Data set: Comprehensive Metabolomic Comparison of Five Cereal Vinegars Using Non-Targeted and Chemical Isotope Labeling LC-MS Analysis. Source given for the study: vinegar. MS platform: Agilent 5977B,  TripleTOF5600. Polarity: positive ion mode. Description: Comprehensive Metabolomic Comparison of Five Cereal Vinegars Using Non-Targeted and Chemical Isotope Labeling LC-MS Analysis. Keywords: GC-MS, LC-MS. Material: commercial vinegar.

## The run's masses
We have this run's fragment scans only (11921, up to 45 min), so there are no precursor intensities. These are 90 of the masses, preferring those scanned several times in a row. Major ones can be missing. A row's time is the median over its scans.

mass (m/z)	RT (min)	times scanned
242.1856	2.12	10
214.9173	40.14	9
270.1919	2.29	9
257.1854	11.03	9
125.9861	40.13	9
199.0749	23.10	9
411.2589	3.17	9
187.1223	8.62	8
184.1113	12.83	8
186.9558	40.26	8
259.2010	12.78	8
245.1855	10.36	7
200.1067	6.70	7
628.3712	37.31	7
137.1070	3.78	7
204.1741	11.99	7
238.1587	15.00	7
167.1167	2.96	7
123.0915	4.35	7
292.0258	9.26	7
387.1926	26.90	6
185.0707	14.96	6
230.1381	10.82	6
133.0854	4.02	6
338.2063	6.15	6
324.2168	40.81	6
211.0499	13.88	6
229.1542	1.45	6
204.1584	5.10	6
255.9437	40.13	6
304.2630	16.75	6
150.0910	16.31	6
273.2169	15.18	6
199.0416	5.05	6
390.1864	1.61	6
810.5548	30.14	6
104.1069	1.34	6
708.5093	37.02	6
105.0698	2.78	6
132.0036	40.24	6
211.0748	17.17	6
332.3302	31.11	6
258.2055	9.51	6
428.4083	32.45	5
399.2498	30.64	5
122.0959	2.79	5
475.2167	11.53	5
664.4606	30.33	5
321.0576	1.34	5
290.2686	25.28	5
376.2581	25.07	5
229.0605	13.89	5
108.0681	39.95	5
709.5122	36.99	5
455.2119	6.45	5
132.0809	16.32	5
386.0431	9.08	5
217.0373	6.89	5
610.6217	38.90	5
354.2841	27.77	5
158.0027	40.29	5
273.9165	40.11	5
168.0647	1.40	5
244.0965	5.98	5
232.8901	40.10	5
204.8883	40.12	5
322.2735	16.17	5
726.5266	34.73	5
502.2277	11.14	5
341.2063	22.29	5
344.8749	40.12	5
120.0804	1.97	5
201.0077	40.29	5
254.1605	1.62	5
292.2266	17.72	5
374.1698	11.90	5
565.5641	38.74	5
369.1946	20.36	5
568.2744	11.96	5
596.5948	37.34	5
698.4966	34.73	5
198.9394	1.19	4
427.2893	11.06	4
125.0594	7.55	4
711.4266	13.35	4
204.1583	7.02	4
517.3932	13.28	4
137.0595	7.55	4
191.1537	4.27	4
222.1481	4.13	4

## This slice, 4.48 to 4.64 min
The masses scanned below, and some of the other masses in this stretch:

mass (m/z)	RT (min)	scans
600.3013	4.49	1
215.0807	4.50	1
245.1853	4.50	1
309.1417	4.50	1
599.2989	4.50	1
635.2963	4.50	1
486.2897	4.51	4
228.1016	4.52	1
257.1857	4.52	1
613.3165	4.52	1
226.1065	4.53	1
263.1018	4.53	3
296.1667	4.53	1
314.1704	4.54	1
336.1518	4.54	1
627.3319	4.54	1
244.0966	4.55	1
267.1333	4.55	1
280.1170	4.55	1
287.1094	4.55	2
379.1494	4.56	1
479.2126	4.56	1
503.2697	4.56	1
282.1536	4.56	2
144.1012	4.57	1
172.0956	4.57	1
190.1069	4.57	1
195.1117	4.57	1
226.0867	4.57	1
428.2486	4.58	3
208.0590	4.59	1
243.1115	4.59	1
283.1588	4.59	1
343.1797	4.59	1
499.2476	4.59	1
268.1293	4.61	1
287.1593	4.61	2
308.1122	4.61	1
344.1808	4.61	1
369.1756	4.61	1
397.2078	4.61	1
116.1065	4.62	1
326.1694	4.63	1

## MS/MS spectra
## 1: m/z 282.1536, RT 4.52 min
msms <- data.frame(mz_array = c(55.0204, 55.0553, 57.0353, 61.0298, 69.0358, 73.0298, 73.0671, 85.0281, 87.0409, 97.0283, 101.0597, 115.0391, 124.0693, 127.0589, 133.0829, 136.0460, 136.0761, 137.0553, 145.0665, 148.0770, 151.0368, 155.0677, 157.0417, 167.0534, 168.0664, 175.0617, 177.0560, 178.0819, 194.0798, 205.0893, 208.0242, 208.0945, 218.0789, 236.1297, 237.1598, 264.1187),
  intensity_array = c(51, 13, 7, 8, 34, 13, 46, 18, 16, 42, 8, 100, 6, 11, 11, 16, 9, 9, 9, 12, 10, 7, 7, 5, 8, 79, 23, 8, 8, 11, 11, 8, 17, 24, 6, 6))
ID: Ion C11H24NO7+, likely [M+NH4]+ of C11H20O7; structure open. Some main peaks are unassigned, so the spectrum may be mixed.

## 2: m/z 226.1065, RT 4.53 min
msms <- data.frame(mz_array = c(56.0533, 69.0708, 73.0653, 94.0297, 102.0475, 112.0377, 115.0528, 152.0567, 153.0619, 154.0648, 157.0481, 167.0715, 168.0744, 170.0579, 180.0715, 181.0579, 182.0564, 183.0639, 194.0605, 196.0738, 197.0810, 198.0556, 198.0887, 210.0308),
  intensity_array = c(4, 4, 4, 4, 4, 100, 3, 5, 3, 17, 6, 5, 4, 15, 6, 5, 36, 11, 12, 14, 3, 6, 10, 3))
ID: The ion is C11H16NO4+. This ion alone may not settle the call.

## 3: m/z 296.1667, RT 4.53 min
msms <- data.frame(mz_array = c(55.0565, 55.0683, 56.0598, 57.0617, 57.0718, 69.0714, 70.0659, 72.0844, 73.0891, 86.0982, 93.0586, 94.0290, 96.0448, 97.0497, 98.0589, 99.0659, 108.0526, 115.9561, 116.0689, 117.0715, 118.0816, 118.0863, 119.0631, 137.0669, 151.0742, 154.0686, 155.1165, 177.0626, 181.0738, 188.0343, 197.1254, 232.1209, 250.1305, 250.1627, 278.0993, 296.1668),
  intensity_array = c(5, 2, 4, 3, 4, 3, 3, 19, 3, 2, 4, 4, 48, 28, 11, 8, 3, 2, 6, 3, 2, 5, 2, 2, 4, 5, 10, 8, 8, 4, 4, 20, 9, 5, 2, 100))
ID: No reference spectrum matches. No confident formula. Small ions: 118.0863 C5H12NO2+, 99.0659 C3H7N4+, 70.0659 C4H8N+.

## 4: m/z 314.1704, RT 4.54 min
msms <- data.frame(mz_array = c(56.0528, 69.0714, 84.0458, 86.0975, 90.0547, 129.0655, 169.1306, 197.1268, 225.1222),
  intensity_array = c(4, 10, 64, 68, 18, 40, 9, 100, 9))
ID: Ion formula probably C14H24N3O5+. This ion alone may not settle the call.

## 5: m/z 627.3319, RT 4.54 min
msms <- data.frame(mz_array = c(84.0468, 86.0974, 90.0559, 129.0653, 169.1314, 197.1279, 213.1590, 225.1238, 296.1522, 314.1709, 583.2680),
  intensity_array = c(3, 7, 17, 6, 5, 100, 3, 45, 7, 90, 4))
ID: The ion at 314.1709 would be the monomer if this is a proton-bound dimer. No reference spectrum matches. No confident formula. Small ions: 129.0653 C5H9N2O2+, 90.0559 C3H8NO2+, 86.0974 C5H12N+.

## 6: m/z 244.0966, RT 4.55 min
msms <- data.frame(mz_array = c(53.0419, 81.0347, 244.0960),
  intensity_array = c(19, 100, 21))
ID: Ion formula probably C14H14NO3+. Estimated probability 0.70.
Assigned peaks:
- 244.0960 = precursor
- 81.0347 = C5H5O+

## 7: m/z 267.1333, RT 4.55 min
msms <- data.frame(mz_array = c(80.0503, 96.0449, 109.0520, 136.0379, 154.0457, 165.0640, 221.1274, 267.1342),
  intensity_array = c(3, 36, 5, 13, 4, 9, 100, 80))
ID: Ion C13H19N2O4+, likely [M+H]+ of C13H18N2O4; structure open. Estimated probability 0.74. Class: Carboxylic acids and derivatives.
Possible structures for C13H18N2O4 [M+H]+ (probability):
- 24% 4-methyl-2-[(2-pyridin-3-yloxyacetyl)amino]pentanoic acid, CC(C)CC(NC(=O)COc1cccnc1)C(=O)O
- 76% not listed
Assigned peaks:
- 267.1342 = precursor
- 221.1274 = C12H17N2O2+
- 96.0449 = C5H6NO+

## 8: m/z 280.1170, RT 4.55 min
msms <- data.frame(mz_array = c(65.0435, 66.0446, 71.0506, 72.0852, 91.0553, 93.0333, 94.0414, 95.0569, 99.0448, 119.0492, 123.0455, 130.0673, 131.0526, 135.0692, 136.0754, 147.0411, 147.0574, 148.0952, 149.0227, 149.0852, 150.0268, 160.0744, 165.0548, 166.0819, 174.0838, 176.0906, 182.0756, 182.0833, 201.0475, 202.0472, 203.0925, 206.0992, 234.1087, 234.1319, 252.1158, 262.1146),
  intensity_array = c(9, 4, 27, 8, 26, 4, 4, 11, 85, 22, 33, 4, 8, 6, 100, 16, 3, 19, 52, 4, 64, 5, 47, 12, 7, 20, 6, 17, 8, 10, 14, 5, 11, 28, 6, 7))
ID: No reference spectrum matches. No confident formula. Small ions: 99.0448 C5H7O2+, 91.0553 C7H7+. Commonly read as 91.0553 (benzyl or tropylium), though other structures fit.

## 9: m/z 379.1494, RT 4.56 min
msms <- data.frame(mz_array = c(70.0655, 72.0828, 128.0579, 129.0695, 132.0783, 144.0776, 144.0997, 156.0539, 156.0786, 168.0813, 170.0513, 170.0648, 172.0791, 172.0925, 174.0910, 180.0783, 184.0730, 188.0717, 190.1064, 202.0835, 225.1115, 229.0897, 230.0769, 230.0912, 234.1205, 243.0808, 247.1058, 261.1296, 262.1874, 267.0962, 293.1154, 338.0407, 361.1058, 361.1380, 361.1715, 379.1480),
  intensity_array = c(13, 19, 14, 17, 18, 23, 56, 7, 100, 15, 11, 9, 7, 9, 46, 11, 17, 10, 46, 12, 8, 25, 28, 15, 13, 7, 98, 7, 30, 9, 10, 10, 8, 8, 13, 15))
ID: Ion C18H23N2O7+, likely [M+H]+ of C18H22N2O7; structure open. A better scan would help confirm this. Estimated probability 0.79.
Assigned peaks:
- 379.1480 = precursor
- 361.1380 = C18H21N2O6+
- 293.1154 = C14H17N2O5+
- 267.0962 = C12H15N2O5+
- 230.0912 = C9H14N2O5+•
- 229.0897 = C17H11N+•
- 225.1115 = C12H17O4+
- 190.1064 = C8H16NO4+
- 188.0717 = C11H10NO2+
- 180.0783 = C10H12O3+•
- 174.0910 = C11H12NO+
- 170.0648 = C4H12NO6+
- 168.0813 = C12H10N+
- 129.0695 = C10H9+
- 70.0655 = C4H8N+

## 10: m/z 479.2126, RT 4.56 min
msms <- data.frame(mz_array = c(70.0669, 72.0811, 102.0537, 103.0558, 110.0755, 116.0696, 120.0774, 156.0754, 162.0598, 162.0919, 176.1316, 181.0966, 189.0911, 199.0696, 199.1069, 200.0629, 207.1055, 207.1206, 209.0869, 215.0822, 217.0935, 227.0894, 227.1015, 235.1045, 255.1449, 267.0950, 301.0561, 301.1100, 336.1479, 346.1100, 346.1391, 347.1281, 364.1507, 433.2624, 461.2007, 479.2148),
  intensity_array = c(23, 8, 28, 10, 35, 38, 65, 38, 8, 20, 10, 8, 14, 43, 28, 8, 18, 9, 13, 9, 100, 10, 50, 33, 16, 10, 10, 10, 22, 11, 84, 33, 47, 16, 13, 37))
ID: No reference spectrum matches. Formula candidates: C22H31N4O8+, score 0.09. Small ions: 116.0696 C5H10NO2+, 72.0811 C4H10N+.

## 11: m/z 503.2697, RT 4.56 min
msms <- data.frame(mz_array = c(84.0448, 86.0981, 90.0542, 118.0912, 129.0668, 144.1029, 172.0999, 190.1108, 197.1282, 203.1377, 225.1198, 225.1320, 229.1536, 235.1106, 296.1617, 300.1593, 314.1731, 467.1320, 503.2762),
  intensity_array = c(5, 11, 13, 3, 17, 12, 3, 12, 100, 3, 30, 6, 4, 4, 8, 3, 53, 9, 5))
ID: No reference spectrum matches. No confident formula. Small ions: 144.1029 C7H14NO2+, 90.0542 C3H8NO2+, 84.0448 C4H6NO+.

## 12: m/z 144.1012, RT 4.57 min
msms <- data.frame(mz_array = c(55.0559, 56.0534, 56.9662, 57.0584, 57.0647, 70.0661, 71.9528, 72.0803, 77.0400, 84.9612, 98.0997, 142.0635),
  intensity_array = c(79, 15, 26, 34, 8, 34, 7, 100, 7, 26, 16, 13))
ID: The ion is C7H14NO2+.

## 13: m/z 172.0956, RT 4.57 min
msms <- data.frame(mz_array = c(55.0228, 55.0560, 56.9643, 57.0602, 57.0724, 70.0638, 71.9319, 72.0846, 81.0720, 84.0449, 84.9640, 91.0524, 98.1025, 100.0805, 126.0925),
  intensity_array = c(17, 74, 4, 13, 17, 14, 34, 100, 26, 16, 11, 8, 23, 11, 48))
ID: Ion formula probably C8H14NO3+. Some main peaks are unassigned, so the spectrum may be mixed.

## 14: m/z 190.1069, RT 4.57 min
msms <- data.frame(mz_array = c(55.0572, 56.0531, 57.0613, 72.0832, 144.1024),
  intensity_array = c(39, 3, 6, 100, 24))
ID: Ion formula probably C8H16NO4+. This spectrum alone may not be enough to confirm it. Some main peaks are unassigned, so the spectrum may be mixed.

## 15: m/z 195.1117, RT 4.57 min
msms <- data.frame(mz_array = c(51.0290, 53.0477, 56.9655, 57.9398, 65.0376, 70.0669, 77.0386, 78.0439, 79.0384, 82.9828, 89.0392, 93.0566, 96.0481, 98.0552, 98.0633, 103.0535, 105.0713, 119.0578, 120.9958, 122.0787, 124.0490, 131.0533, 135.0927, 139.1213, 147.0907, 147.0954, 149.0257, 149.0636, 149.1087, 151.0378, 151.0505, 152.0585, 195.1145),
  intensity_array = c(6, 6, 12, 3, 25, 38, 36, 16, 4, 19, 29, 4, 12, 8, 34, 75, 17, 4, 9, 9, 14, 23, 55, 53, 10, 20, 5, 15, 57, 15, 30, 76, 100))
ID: Ion C10H15N2O2+, likely [M+H]+ of C10H14N2O2; structure open.

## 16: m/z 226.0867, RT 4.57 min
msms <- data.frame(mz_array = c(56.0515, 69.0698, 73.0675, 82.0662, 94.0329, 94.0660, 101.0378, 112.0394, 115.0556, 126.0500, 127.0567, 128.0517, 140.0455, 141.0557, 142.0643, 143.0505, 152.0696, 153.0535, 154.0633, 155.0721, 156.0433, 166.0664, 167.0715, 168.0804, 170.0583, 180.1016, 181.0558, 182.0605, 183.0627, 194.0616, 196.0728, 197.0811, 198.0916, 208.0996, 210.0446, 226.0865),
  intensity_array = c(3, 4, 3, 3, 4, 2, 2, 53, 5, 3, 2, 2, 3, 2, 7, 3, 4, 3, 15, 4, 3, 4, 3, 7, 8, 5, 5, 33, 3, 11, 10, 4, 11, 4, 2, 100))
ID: Ion C14H12NO2+, likely [M+H]+ of C14H11NO2; structure open. Estimated probability 0.72.
Possible structures for C14H11NO2 [M+H]+ (probability):
- 20% Murrayanine, COc1cc(C=O)cc2c1[nH]c1ccccc12
- 8% 6-methoxy-9H-carbazole-3-carbaldehyde, COc1ccc2[nH]c3ccc(C=O)cc3c2c1
- 3% Mukolidine, COc1cccc2c1[nH]c1ccc(C=O)cc12
- 3% Clauszoline-K, COc1ccc2c(c1)[nH]c1ccc(C=O)cc12
- 66% not listed
Assigned peaks:
- 226.0865 = precursor
- 198.0916 = C13H12NO+
- 182.0605 = C12H8NO+
- 168.0804 = C12H10N+
- 166.0664 = C12H8N+
- 142.0643 = C10H8N+
- 112.0394 = C5H6NO2+
- 101.0378 = C8H5+

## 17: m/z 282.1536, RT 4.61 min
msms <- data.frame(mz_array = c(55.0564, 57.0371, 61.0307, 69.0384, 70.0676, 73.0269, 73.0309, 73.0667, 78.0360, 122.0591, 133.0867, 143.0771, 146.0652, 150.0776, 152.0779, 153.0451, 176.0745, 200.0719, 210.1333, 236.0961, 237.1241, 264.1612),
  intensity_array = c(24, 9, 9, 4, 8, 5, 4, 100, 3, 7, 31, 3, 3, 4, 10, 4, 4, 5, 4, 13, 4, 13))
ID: The ion is C11H24NO7+. A better scan would help confirm this. Some main peaks are unassigned, so the spectrum may be mixed.

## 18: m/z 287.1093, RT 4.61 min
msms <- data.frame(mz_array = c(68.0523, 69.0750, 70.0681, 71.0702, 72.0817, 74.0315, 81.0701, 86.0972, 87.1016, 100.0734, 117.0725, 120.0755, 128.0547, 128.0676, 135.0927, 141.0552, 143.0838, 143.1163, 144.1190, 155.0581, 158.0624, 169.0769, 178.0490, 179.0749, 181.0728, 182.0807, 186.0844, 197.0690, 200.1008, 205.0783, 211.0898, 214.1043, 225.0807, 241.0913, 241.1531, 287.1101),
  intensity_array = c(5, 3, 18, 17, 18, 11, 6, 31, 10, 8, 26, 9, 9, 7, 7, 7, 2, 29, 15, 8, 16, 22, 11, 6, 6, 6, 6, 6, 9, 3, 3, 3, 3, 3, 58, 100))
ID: Comes out with scan 1, and the two masses fit one molecule, C11H20O7, as [M+NH4]+ there and [M+Na]+ here. From this scan alone: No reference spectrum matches. No confident formula. Small ions: 86.0972 C5H12N+, 81.0701 C6H9+, 72.0817 C4H10N+. Commonly read as 86.0972 (leucine or isoleucine immonium), though other structures fit.

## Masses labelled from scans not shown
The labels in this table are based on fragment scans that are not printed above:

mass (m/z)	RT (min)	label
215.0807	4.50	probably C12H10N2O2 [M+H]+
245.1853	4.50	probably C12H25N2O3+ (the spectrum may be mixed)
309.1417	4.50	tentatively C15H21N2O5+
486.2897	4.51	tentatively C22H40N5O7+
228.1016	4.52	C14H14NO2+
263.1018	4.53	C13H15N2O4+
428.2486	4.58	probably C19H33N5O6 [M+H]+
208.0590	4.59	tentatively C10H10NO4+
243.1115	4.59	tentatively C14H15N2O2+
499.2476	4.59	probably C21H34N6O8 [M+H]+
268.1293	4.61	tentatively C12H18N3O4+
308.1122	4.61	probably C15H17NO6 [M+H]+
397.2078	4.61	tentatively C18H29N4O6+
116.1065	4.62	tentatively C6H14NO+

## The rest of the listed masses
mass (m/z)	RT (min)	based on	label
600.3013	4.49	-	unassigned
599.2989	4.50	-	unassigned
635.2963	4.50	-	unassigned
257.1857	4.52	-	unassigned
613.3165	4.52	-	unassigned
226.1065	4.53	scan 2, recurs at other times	probably C11H16NO4+ (perhaps background, or a peak's tail)
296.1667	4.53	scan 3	unassigned
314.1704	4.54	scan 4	tentatively C14H24N3O5+
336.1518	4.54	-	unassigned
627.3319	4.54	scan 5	unassigned
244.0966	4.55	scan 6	tentatively C14H14NO3+
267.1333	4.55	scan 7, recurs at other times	probably C13H18N2O4 [M+H]+ (perhaps background, or a peak's tail)
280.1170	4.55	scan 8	unassigned
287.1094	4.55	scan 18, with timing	probably [M+Na]+ of the molecule that gives 282.1536 (C11H20O7)
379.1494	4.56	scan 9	probably C18H22N2O7 [M+H]+
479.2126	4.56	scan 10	unassigned
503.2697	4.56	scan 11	unassigned
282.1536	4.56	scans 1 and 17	probably C11H20O7 [M+NH4]+ (the spectrum may be mixed)
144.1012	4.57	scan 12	probably C7H14NO2+
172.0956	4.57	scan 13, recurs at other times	tentatively C8H14NO3+ (the spectrum may be mixed) (perhaps background, or a peak's tail)
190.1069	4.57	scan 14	tentatively C8H16NO4+ (the spectrum may be mixed)
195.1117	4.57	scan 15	probably C10H14N2O2 [M+H]+
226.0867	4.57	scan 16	probably C14H11NO2 [M+H]+
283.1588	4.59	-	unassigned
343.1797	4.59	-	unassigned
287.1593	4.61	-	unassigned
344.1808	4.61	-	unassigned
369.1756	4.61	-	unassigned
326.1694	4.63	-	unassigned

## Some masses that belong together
- At 4.56 min, 2 masses probably come from one molecule, C11H20O7: 282.1536 [M+NH4]+ and 287.1094 [M+Na]+.